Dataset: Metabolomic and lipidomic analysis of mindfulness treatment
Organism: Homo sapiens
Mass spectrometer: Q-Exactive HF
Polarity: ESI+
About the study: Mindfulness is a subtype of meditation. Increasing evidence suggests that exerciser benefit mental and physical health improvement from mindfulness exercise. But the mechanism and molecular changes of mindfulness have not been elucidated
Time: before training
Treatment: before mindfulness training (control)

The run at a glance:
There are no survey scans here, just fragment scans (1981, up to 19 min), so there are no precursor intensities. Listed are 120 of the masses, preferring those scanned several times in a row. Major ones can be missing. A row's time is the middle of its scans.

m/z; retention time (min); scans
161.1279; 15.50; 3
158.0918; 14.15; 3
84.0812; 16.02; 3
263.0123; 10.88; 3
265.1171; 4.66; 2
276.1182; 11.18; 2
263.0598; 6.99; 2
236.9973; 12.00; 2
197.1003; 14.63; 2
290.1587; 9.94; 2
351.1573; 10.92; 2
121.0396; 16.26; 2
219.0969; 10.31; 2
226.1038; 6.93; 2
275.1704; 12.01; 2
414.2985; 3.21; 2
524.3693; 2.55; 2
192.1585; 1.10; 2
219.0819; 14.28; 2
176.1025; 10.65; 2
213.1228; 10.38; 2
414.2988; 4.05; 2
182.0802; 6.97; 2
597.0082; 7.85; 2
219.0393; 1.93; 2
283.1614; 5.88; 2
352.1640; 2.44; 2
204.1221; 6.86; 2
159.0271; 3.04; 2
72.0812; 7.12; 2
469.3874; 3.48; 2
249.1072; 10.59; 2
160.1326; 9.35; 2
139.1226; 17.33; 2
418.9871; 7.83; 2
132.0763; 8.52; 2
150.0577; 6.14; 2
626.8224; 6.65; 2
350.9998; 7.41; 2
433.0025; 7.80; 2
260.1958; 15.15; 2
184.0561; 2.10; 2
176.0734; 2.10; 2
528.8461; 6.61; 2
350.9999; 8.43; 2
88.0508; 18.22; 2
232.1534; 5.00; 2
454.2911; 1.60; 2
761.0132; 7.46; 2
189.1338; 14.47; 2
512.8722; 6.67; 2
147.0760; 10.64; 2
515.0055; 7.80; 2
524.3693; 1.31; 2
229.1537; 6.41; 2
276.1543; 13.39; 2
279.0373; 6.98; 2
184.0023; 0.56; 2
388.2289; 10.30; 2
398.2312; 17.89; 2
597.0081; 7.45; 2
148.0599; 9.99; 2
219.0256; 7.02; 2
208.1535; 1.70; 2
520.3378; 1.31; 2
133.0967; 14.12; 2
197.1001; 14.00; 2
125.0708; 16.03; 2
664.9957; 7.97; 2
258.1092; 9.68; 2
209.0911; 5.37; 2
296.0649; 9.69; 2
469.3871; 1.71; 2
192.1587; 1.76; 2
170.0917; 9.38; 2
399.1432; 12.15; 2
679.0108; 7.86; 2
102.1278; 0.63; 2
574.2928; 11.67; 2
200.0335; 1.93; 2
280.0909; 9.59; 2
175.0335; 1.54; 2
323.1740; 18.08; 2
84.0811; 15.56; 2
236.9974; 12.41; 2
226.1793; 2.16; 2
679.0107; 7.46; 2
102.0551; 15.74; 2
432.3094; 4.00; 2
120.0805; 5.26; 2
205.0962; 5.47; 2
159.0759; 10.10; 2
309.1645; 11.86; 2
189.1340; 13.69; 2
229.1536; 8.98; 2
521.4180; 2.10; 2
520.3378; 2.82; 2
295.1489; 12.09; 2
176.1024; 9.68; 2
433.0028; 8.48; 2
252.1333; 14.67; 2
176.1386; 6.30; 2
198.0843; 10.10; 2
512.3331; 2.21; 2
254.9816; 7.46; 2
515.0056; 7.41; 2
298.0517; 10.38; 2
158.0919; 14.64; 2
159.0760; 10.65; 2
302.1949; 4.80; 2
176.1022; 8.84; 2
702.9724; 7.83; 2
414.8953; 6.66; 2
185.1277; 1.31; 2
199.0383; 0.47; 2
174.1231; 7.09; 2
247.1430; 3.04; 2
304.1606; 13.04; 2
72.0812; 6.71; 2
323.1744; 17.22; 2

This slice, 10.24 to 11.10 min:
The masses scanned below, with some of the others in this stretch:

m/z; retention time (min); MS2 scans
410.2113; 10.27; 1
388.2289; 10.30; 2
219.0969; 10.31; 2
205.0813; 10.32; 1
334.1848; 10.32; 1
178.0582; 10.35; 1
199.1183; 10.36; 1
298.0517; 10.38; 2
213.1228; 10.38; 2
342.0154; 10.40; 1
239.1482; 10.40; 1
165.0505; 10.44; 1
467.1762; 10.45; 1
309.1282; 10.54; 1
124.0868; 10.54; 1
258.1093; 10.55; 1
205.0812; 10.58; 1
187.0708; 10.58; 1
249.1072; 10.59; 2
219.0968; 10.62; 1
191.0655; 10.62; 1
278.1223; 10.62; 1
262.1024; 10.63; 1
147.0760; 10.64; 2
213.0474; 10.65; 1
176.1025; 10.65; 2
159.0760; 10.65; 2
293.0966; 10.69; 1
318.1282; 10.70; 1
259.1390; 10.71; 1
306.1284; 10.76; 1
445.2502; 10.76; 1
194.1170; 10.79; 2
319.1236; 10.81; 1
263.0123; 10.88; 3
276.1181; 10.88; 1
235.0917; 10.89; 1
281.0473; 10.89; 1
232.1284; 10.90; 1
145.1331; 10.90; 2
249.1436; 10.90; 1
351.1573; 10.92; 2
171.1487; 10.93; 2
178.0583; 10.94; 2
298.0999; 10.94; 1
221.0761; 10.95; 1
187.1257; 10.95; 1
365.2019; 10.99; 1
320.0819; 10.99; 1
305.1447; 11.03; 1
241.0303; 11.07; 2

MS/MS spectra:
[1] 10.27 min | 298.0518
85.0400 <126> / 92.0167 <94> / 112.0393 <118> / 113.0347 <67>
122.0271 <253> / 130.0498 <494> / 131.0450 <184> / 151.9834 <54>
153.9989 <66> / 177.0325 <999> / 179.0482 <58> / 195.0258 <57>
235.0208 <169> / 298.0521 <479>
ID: [M+H]+ of C8H15N3O5S2; probably Cystinylglycine, NC(CSSCC(N)C(=O)NCC(=O)O)C(=O)O or a near isomer. Estimated probability 0.83. Likely class: Carboxylic acids and derivatives.
Fragment ions: 298.0521 C8H16N3O5S2+ precursor; 235.0208 C7H11N2O3S2+ (loss of CH5NO2); 195.0258 C5H11N2O2S2+ (loss of C3H5NO3); 179.0482 C5H11N2O3S+ (loss of C3H5NO2S); 177.0325 C5H9N2O3S+ (loss of C3H7NO2S); 153.9989 C3H8NO2S2+ (loss of C5H8N2O3); 151.9834 C3H6NO2S2+ (loss of C5H10N2O3); 131.0450 C4H7N2O3+ (loss of C4H9NO2S2); 130.0498 C5H8NO3+ (loss of C3H8N2O2S2); 122.0271 C3H8NO2S+ (loss of C5H8N2O3S); 113.0347 C4H5N2O2+ (loss of C4H11NO3S2); 112.0393 C5H6NO2+ (loss of C3H10N2O3S2); 92.0167 C2H6NOS+; 85.0400 C3H5N2O+

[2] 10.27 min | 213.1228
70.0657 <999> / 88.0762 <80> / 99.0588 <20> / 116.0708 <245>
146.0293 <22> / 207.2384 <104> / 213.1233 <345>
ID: [M+H]+ of C10H16N2O3; a weak lead is Pro-Pro, O=C(O)C1CCCN1C(=O)C1CCCN1 or something close to it. Estimated probability 0.57. Likely class: Carboxylic acids and derivatives.
Fragment ions: 213.1233 C10H17N2O3+ precursor; 116.0708 C5H10NO2+ (loss of C5H7NO); 88.0762 C4H10NO+ (loss of C6H7NO2); 70.0657 C4H8N+ (loss of C6H9NO3)

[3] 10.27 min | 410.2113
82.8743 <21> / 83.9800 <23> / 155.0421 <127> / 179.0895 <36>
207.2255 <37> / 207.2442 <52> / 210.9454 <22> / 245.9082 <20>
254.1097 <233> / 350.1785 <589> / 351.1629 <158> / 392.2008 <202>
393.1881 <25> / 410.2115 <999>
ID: Likely formula C15H29N7O5 ([M+Na]+, ion C15H29N7NaO5+). Estimated probability 0.91. Likely class: Polypeptides. Another ion of the same compound would help confirm this.
Fragment ions: 410.2115 C15H29N7NaO5+ precursor; 392.2008 C15H27N7NaO4+ (loss of H2O); 351.1629 C14H24N4NaO5+ (loss of CH5N3); 350.1785 C14H25N5NaO4+ (loss of CH4N2O); 155.0421 C4H8N2NaO3+

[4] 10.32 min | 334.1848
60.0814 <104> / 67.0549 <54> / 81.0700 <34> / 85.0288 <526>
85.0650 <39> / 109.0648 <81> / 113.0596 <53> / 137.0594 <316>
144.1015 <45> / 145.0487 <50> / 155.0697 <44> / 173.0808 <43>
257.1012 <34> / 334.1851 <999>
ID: Tentatively the lipid CAR 8:1;O3 (C15H27NO7, [M+H]+). Estimated probability 0.65.
Fragment ions: 334.1851 C15H28NO7+ precursor; 257.1012 C12H17O6+; 173.0808 C8H13O4+ (loss of C7H15NO3); 155.0697 C8H11O3+ (loss of C7H17NO4); 145.0487 C6H9O4+ (loss of C9H19NO3); 144.1015 C7H14NO2+ (loss of C8H14O5); 137.0594 C8H9O2+; 113.0596 C6H9O2+; 109.0648 C7H9O+; 85.0650 C5H9O+; 85.0288 C4H5O2+; 81.0700 C6H9+; 67.0549 C5H7+; 60.0814 C3H10N+

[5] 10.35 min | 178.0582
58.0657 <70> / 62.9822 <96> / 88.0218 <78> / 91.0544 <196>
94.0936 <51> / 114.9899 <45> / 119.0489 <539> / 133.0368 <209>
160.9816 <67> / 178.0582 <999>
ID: Ion formula C6H9N3NaO2+; adduct and structure open.

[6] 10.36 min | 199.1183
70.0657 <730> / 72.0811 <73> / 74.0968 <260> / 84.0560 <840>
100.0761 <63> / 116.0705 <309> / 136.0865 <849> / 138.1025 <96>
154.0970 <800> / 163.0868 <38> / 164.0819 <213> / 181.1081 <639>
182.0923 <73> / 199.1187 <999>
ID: Likely 2-amino-5-(1H-imidazol-2-ylamino)pentanoic acid, NC(CCCNc1ncc[nH]1)C(=O)O (C8H14N4O2, [M+H]+). Estimated probability 0.77. Likely class: Carboxylic acids and derivatives.
Possible structures for C8H14N4O2 [M+H]+ (probability): 2-amino-5-(1H-imidazol-2-ylamino)pentanoic acid, NC(CCCNc1ncc[nH]1)C(=O)O (0.77); something else (0.23)
Fragment ions: 199.1187 C8H15N4O2+ precursor; 182.0923 C8H12N3O2+ (loss of NH3); 181.1081 C8H13N4O+ (loss of H2O); 164.0819 C8H10N3O+ (loss of H2O + NH3); 154.0970 C7H12N3O+ (loss of CH3NO); 138.1025 C7H12N3+ (loss of CH3NO2); 136.0865 C7H10N3+ (loss of CH5NO2); 116.0705 C5H10NO2+ from *CCCC(N)C(=O)O; 100.0761 C5H10NO+ (loss of C3H5N3O); 84.0560 C3H6N3+ (loss of C5H9NO2); 74.0968 C4H12N+ (loss of C4H3N3O2); 72.0811 C4H10N+ (loss of C4H5N3O2); 70.0657 C4H8N+ (loss of C4H7N3O2)

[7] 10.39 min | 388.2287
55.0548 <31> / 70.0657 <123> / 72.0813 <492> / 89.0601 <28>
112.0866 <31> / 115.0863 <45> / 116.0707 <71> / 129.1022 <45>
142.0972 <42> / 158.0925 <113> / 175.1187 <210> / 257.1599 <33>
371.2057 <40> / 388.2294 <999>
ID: Elutes with scan 3, and the two masses fit one molecule, C15H29N7O5, as [M+Na]+ there and [M+H]+ here. That would make the ion C15H30N7O5+.
Fragment ions: 388.2294 C15H30N7O5+ precursor; 257.1599 C11H21N4O3+ (loss of C4H9N3O2); 175.1187 C6H15N4O2+; 158.0925 C6H12N3O2+; 142.0972 C6H12N3O+; 129.1022 C6H13N2O+; 116.0707 C5H10NO2+; 115.0863 C5H11N2O+; 112.0866 C5H10N3+; 89.0601 C4H9O2+; 72.0813 C4H10N+; 70.0657 C4H8N+; 55.0548 C4H7+

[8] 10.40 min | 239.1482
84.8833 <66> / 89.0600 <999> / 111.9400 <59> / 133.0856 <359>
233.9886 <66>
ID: Tentatively pentaethylene glycol, OCCOCCOCCOCCOCCO (C10H22O6, [M+H]+). Estimated probability 0.65. Likely class: Organooxygen compounds.
Possible structures for C10H22O6 [M+H]+ (probability): pentaethylene glycol, OCCOCCOCCOCCOCCO (0.65); something else (0.35)
Fragment ions: 133.0856 C6H13O3+ (loss of C4H10O3); 89.0600 C4H9O2+ (loss of C6H14O4)

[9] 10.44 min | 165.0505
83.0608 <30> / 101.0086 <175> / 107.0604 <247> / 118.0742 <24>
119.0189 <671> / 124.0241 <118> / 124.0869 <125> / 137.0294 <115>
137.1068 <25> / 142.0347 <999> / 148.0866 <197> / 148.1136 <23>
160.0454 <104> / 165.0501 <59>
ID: Reads as magnesium adduct ion (MgC6H9N2O2+). Estimated probability 0.51.

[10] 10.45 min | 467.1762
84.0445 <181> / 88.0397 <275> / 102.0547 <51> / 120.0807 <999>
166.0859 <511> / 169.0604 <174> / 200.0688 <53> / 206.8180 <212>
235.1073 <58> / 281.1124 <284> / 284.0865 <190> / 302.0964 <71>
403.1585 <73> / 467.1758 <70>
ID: Likely formula C20H26N4O9 ([M+H]+, ion C20H27N4O9+). Estimated probability 0.97. Likely class: Polypeptides.
Possible structures for C20H26N4O9 [M+H]+ (probability): NC(CCC(=O)O)C(=O)NCC(=O)NC(CC(=O)O)C(=O)NC(Cc1ccccc1)C(=O)O (in silico) (0.20); something else (0.80)
Fragment ions: 467.1758 C20H27N4O9+ precursor; 281.1124 C13H17N2O5+ (loss of C7H10N2O4); 235.1073 C12H15N2O3+; 169.0604 C7H9N2O3+; 166.0859 C9H12NO2+; 120.0807 C8H10N+; 102.0547 C4H8NO2+; 88.0397 C3H6NO2+; 84.0445 C4H6NO+

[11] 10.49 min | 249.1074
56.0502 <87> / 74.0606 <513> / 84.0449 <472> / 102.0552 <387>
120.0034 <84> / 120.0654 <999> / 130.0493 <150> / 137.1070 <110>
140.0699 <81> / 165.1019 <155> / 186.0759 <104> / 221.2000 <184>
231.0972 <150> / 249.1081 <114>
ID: Likely gamma-glutamylthreonine, CC(O)C(NC(=O)CCC(N)C(=O)O)C(=O)O (C9H16N2O6, [M+H]+). Estimated probability 0.76. Likely class: Carboxylic acids and derivatives.
Possible structures for C9H16N2O6 [M+H]+ (probability): gamma-glutamylthreonine, CC(O)C(NC(=O)CCC(N)C(=O)O)C(=O)O (0.76); something else (0.24)
Fragment ions: 249.1081 C9H17N2O6+ precursor; 231.0972 C9H15N2O5+ (loss of H2O); 186.0759 C8H12NO4+ (loss of CH5NO2); 140.0699 C7H10NO2+ (loss of C2H7NO4); 137.1070 C8H13N2+ (loss of CH4O6); 130.0493 C5H8NO3+ from *C(=O)CCC(N)C(=O)O; 120.0654 C4H10NO3+ from *NC(C(=O)O)C(C)O; 102.0552 C4H8NO2+ from *CCC(N)C(=O)O; 84.0449 C4H6NO+ (loss of C5H11NO5); 74.0606 C3H8NO+ (loss of C6H9NO5); 56.0502 C3H6N+ (loss of C6H11NO6)

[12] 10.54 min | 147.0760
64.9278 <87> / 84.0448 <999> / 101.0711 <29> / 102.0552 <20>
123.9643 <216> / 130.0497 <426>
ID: Ion formula C5H11N2O3+; adduct and structure open. Estimated probability 1.00. Likely class: Carboxylic acids and derivatives.
Fragment ions: 130.0497 C5H8NO3+ (loss of NH3); 84.0448 C4H6NO+ (loss of CH5NO2)

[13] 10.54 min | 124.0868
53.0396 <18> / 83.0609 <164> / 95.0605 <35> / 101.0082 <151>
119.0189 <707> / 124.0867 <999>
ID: Ion formula C6H10N3+; adduct and structure open. This scan alone may not settle the call.

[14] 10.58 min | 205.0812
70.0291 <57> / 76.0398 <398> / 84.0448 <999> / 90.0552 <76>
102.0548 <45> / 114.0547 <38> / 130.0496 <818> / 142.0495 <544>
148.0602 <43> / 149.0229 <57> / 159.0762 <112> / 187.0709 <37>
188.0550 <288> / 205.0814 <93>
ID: Level 2: Glutamylglycine | C7H12N2O5 | [M+H]+ | NC(CCC(=O)NCC(=O)O)C(=O)O. Belongs to Organic acids and derivatives / Carboxylic acids and derivatives.
Fragment ions: 205.0814 C7H13N2O5+ precursor; 188.0550 C7H10NO5+ (loss of NH3); 159.0762 C6H11N2O3+ (loss of CH2O2); 142.0495 C6H8NO3+ (loss of CH5NO2); 130.0496 C5H8NO3+ (loss of C2H5NO2); 114.0547 C5H8NO2+ (loss of C2H5NO3); 102.0548 C4H8NO2+ from *CCC(N)C(=O)O; 84.0448 C4H6NO+ (loss of C3H7NO4); 76.0398 C2H6NO2+ (loss of C5H7NO3)

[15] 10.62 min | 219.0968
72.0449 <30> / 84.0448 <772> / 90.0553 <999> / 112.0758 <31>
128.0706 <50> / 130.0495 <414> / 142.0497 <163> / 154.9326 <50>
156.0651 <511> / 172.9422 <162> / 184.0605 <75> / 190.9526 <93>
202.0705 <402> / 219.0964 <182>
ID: Likely gamma-glutamyl-beta-alanine, NC(CCC(=O)NCCC(=O)O)C(=O)O (C8H14N2O5, [M+H]+). Estimated probability 0.77. Likely class: Carboxylic acids and derivatives.
Possible structures for C8H14N2O5 [M+H]+ (probability): gamma-glutamyl-beta-alanine, NC(CCC(=O)NCCC(=O)O)C(=O)O (0.77); CC(NC(=O)CCC(N)C(=O)O)C(=O)O (0.04); something else (0.19)
Fragment ions: 219.0964 C8H15N2O5+ precursor; 202.0705 C8H12NO5+ (loss of NH3); 184.0605 C8H10NO4+ (loss of H2O + NH3); 156.0651 C7H10NO3+ (loss of CH5NO2); 142.0497 C6H8NO3+ (loss of C2H7NO2); 130.0495 C5H8NO3+ (loss of C3H7NO2); 128.0706 C6H10NO2+ (loss of C2H5NO3); 90.0553 C3H8NO2+ (loss of C5H7NO3); 84.0448 C4H6NO+ (loss of C4H9NO4)

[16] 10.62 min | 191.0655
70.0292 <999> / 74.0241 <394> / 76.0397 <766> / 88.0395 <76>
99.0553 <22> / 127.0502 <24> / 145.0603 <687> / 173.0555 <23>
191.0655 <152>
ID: Tentatively H-ASP(GLY-OH)-OH, NC(CC(=O)NCC(=O)O)C(=O)O (C6H10N2O5, [M+H]+). Estimated probability 0.57. Likely class: Carboxylic acids and derivatives.
Possible structures for C6H10N2O5 [M+H]+ (probability): H-ASP(GLY-OH)-OH, NC(CC(=O)NCC(=O)O)C(=O)O (0.57); NC(CC(=O)O)C(=O)NCC(=O)O (0.08); something else (0.35)
Fragment ions: 191.0655 C6H11N2O5+ precursor; 145.0603 C5H9N2O3+ (loss of CH2O2); 88.0395 C3H6NO2+ (loss of C3H5NO3); 76.0397 C2H6NO2+ (loss of C4H5NO3); 74.0241 C2H4NO2+ (loss of C4H7NO3); 70.0292 C3H4NO+ (loss of C3H7NO4)

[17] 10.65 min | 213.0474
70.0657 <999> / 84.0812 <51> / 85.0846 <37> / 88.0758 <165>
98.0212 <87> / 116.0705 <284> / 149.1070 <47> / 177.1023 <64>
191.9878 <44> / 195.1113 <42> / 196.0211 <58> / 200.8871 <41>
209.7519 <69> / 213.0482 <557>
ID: Appears at about the same time as scan 16, and together they fit one molecule, C6H10N2O5, as [M+H]+ there and [M+Na]+ here. That would make the ion C6H10N2NaO5+.
Possible structures for C6H10N2O5 [M+Na]+ (probability): Glycyl-dl-aspartic acid, NCC(=O)NC(CC(=O)O)C(=O)O (0.08); H-ASP(GLY-OH)-OH, NC(CC(=O)NCC(=O)O)C(=O)O (0.05); NC(CC(=O)O)C(=O)NCC(=O)O (0.04); something else (0.83)
Fragment ions: 213.0482 C6H10N2NaO5+ precursor; 196.0211 C6H7NNaO5+ (loss of NH3); 116.0705 C5H10NO2+ (loss of CNNaO3); 98.0212 C2H5NNaO2+ (loss of C4H5NO3); 88.0758 C4H10NO+ (loss of C2NNaO4); 70.0657 C4H8N+ (loss of C2H2NNaO5)

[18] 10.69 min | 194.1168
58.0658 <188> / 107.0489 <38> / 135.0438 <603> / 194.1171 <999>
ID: Tentatively (4-carboxyphenyl)methyl-trimethylazanium, C[N+](C)(C)Cc1ccc(C(=O)O)cc1 (C11H16NO2, [M]+). Estimated probability 0.58.
Possible structures for C11H16NO2 [M]+ (probability): (4-carboxyphenyl)methyl-trimethylazanium, C[N+](C)(C)Cc1ccc(C(=O)O)cc1 (0.58); (3-carboxyphenyl)methyl-trimethylazanium, C[N+](C)(C)Cc1cccc(C(=O)O)c1 (0.06); something else (0.36)
Fragment ions: 194.1171 C11H16NO2+ precursor; 135.0438 C8H7O2+ (loss of C3H9N); 107.0489 C7H7O+ (loss of C4H9NO); 58.0658 C3H8N+ (loss of C8H8O2)

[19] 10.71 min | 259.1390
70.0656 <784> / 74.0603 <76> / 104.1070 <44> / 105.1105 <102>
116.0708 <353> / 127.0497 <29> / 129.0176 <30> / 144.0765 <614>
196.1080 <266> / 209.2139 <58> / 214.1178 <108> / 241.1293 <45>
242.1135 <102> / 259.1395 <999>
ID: Tentatively NC(CCCN=C1NC(=O)C(CCO)N1)C(=O)O (C10H18N4O4, [M+H]+). Estimated probability 0.52. Likely class: Carboxylic acids and derivatives.
Possible structures for C10H18N4O4 [M+H]+ (probability): NC(CCCN=C1NC(=O)C(CCO)N1)C(=O)O (0.52); CC1(CO)NC(=NCCCC(N)C(=O)O)NC1=O (0.11); something else (0.37)
Fragment ions: 259.1395 C10H19N4O4+ precursor; 242.1135 C10H16N3O4+ (loss of NH3); 241.1293 C10H17N4O3+ (loss of H2O); 214.1178 C9H16N3O3+ (loss of CH3NO); 196.1080 C9H14N3O2+ (loss of CH5NO2); 144.0765 C5H10N3O2+ (loss of C5H9NO2); 116.0708 C5H10NO2+ (loss of C5H9N3O2); 104.1070 C5H14NO+ (loss of C5H5N3O3); 74.0603 C3H8NO+ (loss of C7H11N3O3); 70.0656 C4H8N+ (loss of C6H11N3O4)

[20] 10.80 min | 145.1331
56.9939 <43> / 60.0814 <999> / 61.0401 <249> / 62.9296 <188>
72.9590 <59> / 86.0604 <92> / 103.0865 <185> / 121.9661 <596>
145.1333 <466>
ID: [M+H]+ of C7H16N2O; a weak lead is 1,3-Dipropan-2-ylurea, CC(C)NC(=O)NC(C)C or something close to it. Estimated probability 0.63. Likely class: Organic carbonic acids and derivatives.
Possible structures for C7H16N2O [M+H]+ (probability): 1,3-Dipropan-2-ylurea, CC(C)NC(=O)NC(C)C (0.50); something else (0.50)
Fragment ions: 145.1333 C7H17N2O+ precursor; 103.0865 C4H11N2O+ (loss of C3H6); 86.0604 C4H8NO+ (loss of C3H9N); 60.0814 C3H10N+ (loss of C4H7NO)

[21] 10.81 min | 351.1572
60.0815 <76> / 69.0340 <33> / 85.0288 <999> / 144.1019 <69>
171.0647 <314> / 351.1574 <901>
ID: Best ion formula, uncertain: C14H27N2O6S+. Estimated probability 0.63.
Possible structures for C14H26N2O6S [M+H]+ (probability): CC(CC(=O)OC(CC(=O)[O-])C[N+](C)(C)C)SCC(N)C(=O)O (in silico) (0.12); something else (0.88)
Fragment ions: 351.1574 C14H27N2O6S+ precursor; 171.0647 C8H11O4+ (loss of C6H16N2O2S); 144.1019 C7H14NO2+; 85.0288 C4H5O2+; 60.0815 C3H10N+

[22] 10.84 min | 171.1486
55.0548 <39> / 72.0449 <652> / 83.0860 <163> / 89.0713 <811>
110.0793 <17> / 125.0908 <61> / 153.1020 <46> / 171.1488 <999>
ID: Likely formula C9H18N2O ([M+H]+, ion C9H19N2O+). Estimated probability 0.90.
Possible structures for C9H18N2O [M+H]+ (probability): 3-Cyclohexyl-1,1-dimethylurea, CN(C)C(=O)NC1CCCCC1 (0.28); something else (0.72)
Fragment ions: 171.1488 C9H19N2O+ precursor; 89.0713 C3H9N2O+ (loss of C6H10); 83.0860 C6H11+ (loss of C3H8N2O); 72.0449 C3H6NO+ (loss of C6H13N); 55.0548 C4H7+ (loss of C5H12N2O)

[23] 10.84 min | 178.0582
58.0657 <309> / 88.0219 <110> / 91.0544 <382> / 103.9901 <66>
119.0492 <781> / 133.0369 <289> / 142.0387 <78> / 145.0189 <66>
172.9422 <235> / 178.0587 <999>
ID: Ion formula C6H9N3NaO2+; adduct and structure open.

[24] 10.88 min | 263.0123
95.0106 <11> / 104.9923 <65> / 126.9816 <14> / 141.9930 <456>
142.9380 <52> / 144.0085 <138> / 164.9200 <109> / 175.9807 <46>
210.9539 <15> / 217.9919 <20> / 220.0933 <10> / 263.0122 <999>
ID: Likely Cystine, NC(CSSCC(N)C(=O)O)C(=O)O (C6H12N2O4S2, [M+Na]+). Estimated probability 0.88. Likely class: Carboxylic acids and derivatives.
Possible structures for C6H12N2O4S2 [M+Na]+ (probability): Cystine, NC(CSSCC(N)C(=O)O)C(=O)O (0.88); something else (0.12)
Fragment ions: 263.0122 C6H12N2NaO4S2+ precursor; 217.9919 C5H9NNaO3S2+ (loss of CH3NO); 175.9807 C3H7NNaO2S2+ (loss of C3H5NO2); 144.0085 C3H7NNaO2S+ (loss of C3H5NO2S); 141.9930 C3H5NNaO2S+ (loss of C3H7NO2S)

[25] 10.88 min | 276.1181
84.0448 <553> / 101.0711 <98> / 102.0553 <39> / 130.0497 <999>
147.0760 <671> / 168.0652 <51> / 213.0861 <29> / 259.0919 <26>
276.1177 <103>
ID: Level 2: gamma-Glutamylglutamine | C10H17N3O6 | [M+H]+ | NC(=O)CCC(NC(=O)CCC(N)C(=O)O)C(=O)O The isomer Glu-Gln (NC(=O)CCC(NC(=O)C(N)CCC(=O)O)C(=O)O) fits about as well. Compound class: Organic acids and derivatives / Carboxylic acids and derivatives.
Fragment ions: 276.1177 C10H18N3O6+ precursor; 259.0919 C10H15N2O6+ (loss of NH3); 213.0861 C9H13N2O4+ (loss of CH5NO2); 168.0652 C8H10NO3+ (loss of C2H8N2O3); 147.0760 C5H11N2O3+ (loss of C5H7NO3); 130.0497 C5H8NO3+ (loss of C5H10N2O3); 102.0553 C4H8NO2+ (loss of C6H10N2O4); 101.0711 C4H9N2O+ (loss of C6H9NO5); 84.0448 C4H6NO+ (loss of C6H12N2O5)

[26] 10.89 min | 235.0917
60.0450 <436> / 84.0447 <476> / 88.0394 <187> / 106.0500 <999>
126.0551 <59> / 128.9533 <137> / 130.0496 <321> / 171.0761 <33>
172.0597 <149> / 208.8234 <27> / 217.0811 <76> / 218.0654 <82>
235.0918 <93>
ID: Likely NC(CCC(=O)NC(CO)C(=O)O)C(=O)O (C8H14N2O6, [M+H]+). Estimated probability 0.77. Likely class: Carboxylic acids and derivatives.
Possible structures for C8H14N2O6 [M+H]+ (probability): NC(CCC(=O)NC(CO)C(=O)O)C(=O)O (0.77); something else (0.23)
Fragment ions: 235.0918 C8H15N2O6+ precursor; 218.0654 C8H12NO6+ (loss of NH3); 217.0811 C8H13N2O5+ (loss of H2O); 172.0597 C7H10NO4+ (loss of CH5NO2); 130.0496 C5H8NO3+ from *C(=O)CCC(N)C(=O)O; 126.0551 C6H8NO2+ (loss of C2H7NO4); 106.0500 C3H8NO3+ (loss of C5H7NO3); 88.0394 C3H6NO2+ (loss of C5H9NO4); 84.0447 C4H6NO+ (loss of C4H9NO5); 60.0450 C2H6NO+ (loss of C6H9NO5)

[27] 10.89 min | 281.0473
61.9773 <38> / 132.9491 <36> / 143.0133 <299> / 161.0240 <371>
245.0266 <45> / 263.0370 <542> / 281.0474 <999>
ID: Reads as calcium adduct ion (CaC15H13O3+). Estimated probability 0.80.

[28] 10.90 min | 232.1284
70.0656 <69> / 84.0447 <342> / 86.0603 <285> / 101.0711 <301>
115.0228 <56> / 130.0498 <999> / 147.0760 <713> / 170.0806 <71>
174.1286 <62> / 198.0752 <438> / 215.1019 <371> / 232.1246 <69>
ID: Likely formula C9H17N3O4 ([M+H]+, ion C9H18N3O4+). Estimated probability 0.91.
Possible structures for C9H17N3O4 [M+H]+ (probability): 5-amino-2-(4-aminobutanoylamino)-5-oxopentanoic acid, NCCCC(=O)NC(CCC(N)=O)C(=O)O (in silico) (0.22); something else (0.78)
Fragment ions: 215.1019 C9H15N2O4+ (loss of NH3); 170.0806 C8H12NO3+ (loss of CH6N2O); 147.0760 C5H11N2O3+ (loss of C4H7NO); 130.0498 C5H8NO3+ (loss of C4H10N2O); 101.0711 C4H9N2O+ (loss of C5H9NO3); 86.0603 C4H8NO+ (loss of C5H10N2O3); 84.0447 C4H6NO+ (loss of C5H12N2O3); 70.0656 C4H8N+ (loss of C5H10N2O4)

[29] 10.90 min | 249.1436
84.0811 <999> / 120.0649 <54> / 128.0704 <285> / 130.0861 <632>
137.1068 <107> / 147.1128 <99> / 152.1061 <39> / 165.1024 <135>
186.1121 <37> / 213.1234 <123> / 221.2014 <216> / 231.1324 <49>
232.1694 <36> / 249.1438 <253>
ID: Likely formula C10H20N2O5 ([M+H]+, ion C10H21N2O5+). Estimated probability 0.97. Likely class: Carboxylic acids and derivatives.
Possible structures for C10H20N2O5 [M+H]+ (probability): NC(CCCCNCC(=O)C(O)CO)C(=O)O (0.28); CC(O)C(NC(CCCCN)C(=O)O)C(=O)O (in silico) (0.04); something else (0.68)
Fragment ions: 249.1438 C10H21N2O5+ precursor; 213.1234 C10H17N2O3+ (loss of 2 H2O); 165.1024 C9H13N2O+; 147.1128 C6H15N2O2+ (loss of C4H6O3); 137.1068 C8H13N2+; 130.0861 C6H12NO2+ (loss of C4H9NO3); 128.0704 C6H10NO2+ (loss of C4H11NO3); 120.0649 C4H10NO3+ (loss of C6H11NO2); 84.0811 C5H10N+ (loss of C5H11NO5)

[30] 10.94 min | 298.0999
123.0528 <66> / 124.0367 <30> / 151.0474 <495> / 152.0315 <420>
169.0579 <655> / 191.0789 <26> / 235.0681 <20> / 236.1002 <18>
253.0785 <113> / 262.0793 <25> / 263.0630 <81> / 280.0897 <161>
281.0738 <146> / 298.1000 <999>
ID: Comes out with scan 25, and the two masses fit one molecule, C10H17N3O6, as [M+H]+ there and [M+Na]+ here. Likely gamma-Glutamylglutamine, NC(=O)CCC(NC(=O)CCC(N)C(=O)O)C(=O)O (C10H17N3O6, [M+Na]+). Estimated probability 0.85. Likely class: Carboxylic acids and derivatives.
Possible structures for C10H17N3O6 [M+Na]+ (probability): gamma-Glutamylglutamine, NC(=O)CCC(NC(=O)CCC(N)C(=O)O)C(=O)O (0.85); something else (0.15)
Fragment ions: 298.1000 C10H17N3NaO6+ precursor; 281.0738 C10H14N2NaO6+ (loss of NH3); 280.0897 C10H15N3NaO5+ (loss of H2O); 253.0785 C9H14N2NaO5+ (loss of CH3NO); 169.0579 C5H10N2NaO3+ (loss of C5H7NO3); 152.0315 C5H7NNaO3+ (loss of C5H10N2O3); 151.0474 C5H8N2NaO2+ (loss of C5H9NO4); 124.0367 C4H7NNaO2+ (loss of C6H10N2O4); 123.0528 C4H8N2NaO+ (loss of C6H9NO5)

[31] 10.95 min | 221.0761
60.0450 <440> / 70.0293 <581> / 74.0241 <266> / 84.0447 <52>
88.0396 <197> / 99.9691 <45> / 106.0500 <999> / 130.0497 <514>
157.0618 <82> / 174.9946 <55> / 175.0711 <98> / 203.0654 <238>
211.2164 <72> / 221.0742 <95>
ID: Likely formula C7H12N2O6 ([M+H]+, ion C7H13N2O6+). Estimated probability 0.99.
Possible structures for C7H12N2O6 [M+H]+ (probability): beta-Aspartylserine, NC(CC(=O)NC(CO)C(=O)O)C(=O)O (0.37); Asp-Ser, NC(CC(=O)O)C(=O)NC(CO)C(=O)O (0.04); something else (0.59)
Fragment ions: 221.0742 C7H13N2O6+ precursor; 203.0654 C7H11N2O5+ (loss of H2O); 175.0711 C6H11N2O4+ (loss of CH2O2); 130.0497 C5H8NO3+ (loss of C2H5NO3); 106.0500 C3H8NO3+ (loss of C4H5NO3); 88.0396 C3H6NO2+ (loss of C4H7NO4); 84.0447 C4H6NO+ (loss of C3H7NO5); 74.0241 C2H4NO2+ (loss of C5H9NO4); 70.0293 C3H4NO+ (loss of C4H9NO5); 60.0450 C2H6NO+ (loss of C5H7NO5)

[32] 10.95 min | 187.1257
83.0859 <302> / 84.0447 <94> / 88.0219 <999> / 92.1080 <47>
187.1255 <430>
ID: Likely 3-cyclohexyl-1,1-dimethylthiourea, CN(C)C(=S)NC1CCCCC1 (C9H18N2S, [M+H]+). Estimated probability 0.73.
Possible structures for C9H18N2S [M+H]+ (probability): 3-cyclohexyl-1,1-dimethylthiourea, CN(C)C(=S)NC1CCCCC1 (0.73); something else (0.27)
Fragment ions: 187.1255 C9H19N2S+ precursor; 88.0219 C3H6NS+ (loss of C6H13N); 83.0859 C6H11+ from *C1CCCCC1

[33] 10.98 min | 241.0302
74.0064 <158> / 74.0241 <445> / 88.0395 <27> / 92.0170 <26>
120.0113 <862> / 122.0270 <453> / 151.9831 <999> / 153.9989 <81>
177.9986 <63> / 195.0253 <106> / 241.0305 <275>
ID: [M+H]+, C6H12N2O4S2, C(SSCC(N)C(=O)O)C(N)C(=O)O, Cystine [level 2]. Compound class: Carboxylic acids and derivatives.
Fragment ions: 241.0305 C6H13N2O4S2+ precursor; 195.0253 C5H11N2O2S2+ (loss of CH2O2); 177.9986 C5H8NO2S2+ (loss of CH5NO2); 153.9989 C3H8NO2S2+ (loss of C3H5NO2); 151.9831 C3H6NO2S2+ (loss of C3H7NO2); 122.0270 C3H8NO2S+ (loss of C3H5NO2S); 120.0113 C3H6NO2S+ (loss of C3H7NO2S); 92.0170 C2H6NOS+ (loss of C4H7NO3S); 88.0395 C3H6NO2+ (loss of C3H7NO2S2); 74.0241 C2H4NO2+ (loss of C4H9NO2S2); 74.0064 C2H4NS+ (loss of C4H9NO4S)

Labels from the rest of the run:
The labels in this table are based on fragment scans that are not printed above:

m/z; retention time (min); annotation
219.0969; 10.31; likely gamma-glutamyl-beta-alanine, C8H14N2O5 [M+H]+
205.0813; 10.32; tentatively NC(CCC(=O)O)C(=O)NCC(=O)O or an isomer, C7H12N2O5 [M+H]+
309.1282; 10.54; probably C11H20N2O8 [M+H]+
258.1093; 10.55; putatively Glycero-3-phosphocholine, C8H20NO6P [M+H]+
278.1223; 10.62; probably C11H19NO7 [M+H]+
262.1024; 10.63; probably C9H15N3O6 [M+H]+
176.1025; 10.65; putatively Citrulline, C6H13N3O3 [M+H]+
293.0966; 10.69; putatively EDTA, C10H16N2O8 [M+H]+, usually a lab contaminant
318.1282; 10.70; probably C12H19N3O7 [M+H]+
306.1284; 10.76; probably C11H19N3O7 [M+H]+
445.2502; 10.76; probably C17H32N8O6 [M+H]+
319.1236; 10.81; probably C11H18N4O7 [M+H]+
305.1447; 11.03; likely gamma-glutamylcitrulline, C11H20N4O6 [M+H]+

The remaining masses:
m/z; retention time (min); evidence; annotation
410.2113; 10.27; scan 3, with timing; probably [M+Na]+ of the molecule that gives 388.2289 (C15H29N7O5)
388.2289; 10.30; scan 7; probably C15H29N7O5 [M+H]+
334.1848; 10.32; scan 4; tentatively CAR 8:1;O3, C15H27NO7 [M+H]+
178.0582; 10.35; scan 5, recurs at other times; probably C6H9N3NaO2+ (perhaps background, or a peak's tail)
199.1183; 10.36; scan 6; likely 2-amino-5-(1H-imidazol-2-ylamino)pentanoic acid, C8H14N4O2 [M+H]+
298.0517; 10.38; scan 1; likely Cystinylglycine or an isomer, C8H15N3O5S2 [M+H]+
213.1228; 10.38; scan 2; tentatively Pro-Pro or an isomer, C10H16N2O3 [M+H]+
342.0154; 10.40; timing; probably [M+2Na-H]+ of the molecule that gives 298.0517 (likely Cystinylglycine or an isomer)
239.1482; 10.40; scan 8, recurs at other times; tentatively pentaethylene glycol, C10H22O6 [M+H]+, usually a lab contaminant (perhaps background, or a peak's tail)
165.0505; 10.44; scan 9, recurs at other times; probably a magnesium adduct ion (perhaps background, or a peak's tail)
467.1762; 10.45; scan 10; probably C20H26N4O9 [M+H]+
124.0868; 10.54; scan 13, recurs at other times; probably C6H10N3+ (perhaps background, or a peak's tail)
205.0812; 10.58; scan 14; putatively Glutamylglycine, C7H12N2O5 [M+H]+
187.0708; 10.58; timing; probably [M+H-H2O]+ of the molecule that gives 205.0812 (putatively Glutamylglycine)
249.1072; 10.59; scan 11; likely gamma-glutamylthreonine, C9H16N2O6 [M+H]+
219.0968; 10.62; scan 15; likely gamma-glutamyl-beta-alanine, C8H14N2O5 [M+H]+
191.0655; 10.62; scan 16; tentatively H-ASP(GLY-OH)-OH, C6H10N2O5 [M+H]+
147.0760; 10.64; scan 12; C5H11N2O3+
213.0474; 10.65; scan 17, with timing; probably [M+Na]+ of the molecule that gives 191.0655 (tentatively H-ASP(GLY-OH)-OH)
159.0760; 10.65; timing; probably [M+H-NH3]+ of the molecule that gives 176.1025 (putatively Citrulline)
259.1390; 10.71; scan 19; tentatively NC(CCCN=C1NC(=O)C(CCO)N1)C(=O)O, C10H18N4O4 [M+H]+
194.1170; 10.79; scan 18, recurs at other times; tentatively (4-carboxyphenyl)methyl-trimethylazanium, C11H16NO2 [M]+, usually a lab contaminant (perhaps background, or a peak's tail)
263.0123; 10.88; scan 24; likely Cystine, C6H12N2O4S2 [M+Na]+
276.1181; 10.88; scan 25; putatively gamma-Glutamylglutamine or an isomer, C10H17N3O6 [M+H]+
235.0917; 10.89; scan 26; likely NC(CCC(=O)NC(CO)C(=O)O)C(=O)O, C8H14N2O6 [M+H]+
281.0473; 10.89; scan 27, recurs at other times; probably a calcium adduct ion (perhaps background, or a peak's tail)
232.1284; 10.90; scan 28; probably C9H17N3O4 [M+H]+
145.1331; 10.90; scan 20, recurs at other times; tentatively 1,3-Dipropan-2-ylurea or an isomer, C7H16N2O [M+H]+, usually a lab contaminant (perhaps background, or a peak's tail)
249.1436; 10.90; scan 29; probably C10H20N2O5 [M+H]+
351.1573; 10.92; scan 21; tentatively C14H27N2O6S+
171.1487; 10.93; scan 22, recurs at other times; probably C9H18N2O [M+H]+ (perhaps background, or a peak's tail)
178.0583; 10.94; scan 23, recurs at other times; probably C6H9N3NaO2+ (perhaps background, or a peak's tail)
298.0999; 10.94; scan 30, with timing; probably [M+Na]+ of the molecule that gives 276.1181 (putatively gamma-Glutamylglutamine or an isomer)
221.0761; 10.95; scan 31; probably C7H12N2O6 [M+H]+
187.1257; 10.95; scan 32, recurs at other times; likely 3-cyclohexyl-1,1-dimethylthiourea, C9H18N2S [M+H]+ (perhaps background, or a peak's tail)
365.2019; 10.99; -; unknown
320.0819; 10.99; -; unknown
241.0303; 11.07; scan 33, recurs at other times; putatively Cystine, C6H12N2O4S2 [M+H]+ (perhaps background, or a peak's tail)

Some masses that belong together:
- At 10.30 min, 2 masses probably come from one molecule, C15H29N7O5: 388.2289 [M+H]+ and 410.2113 [M+Na]+.
- At 10.38 min, 2 masses probably come from one molecule, likely Cystinylglycine or an isomer (C8H15N3O5S2): 298.0517 [M+H]+ and 342.0154 [M+2Na-H]+.
- At 10.58 min, 2 masses probably come from one molecule, putatively Glutamylglycine (C7H12N2O5): 205.0812 [M+H]+ and 187.0708 [M+H-H2O]+.
- At 10.62 min, 2 masses probably come from one molecule, tentatively H-ASP(GLY-OH)-OH (C6H10N2O5): 191.0655 [M+H]+ and 213.0474 [M+Na]+.
- At 10.65 min, 2 masses probably come from one molecule, putatively Citrulline (C6H13N3O3): 176.1025 [M+H]+ and 159.0760 [M+H-NH3]+.
- At 10.88 min, 2 masses probably come from one molecule, putatively gamma-Glutamylglutamine or an isomer (C10H17N3O6): 276.1181 [M+H]+ and 298.0999 [M+Na]+.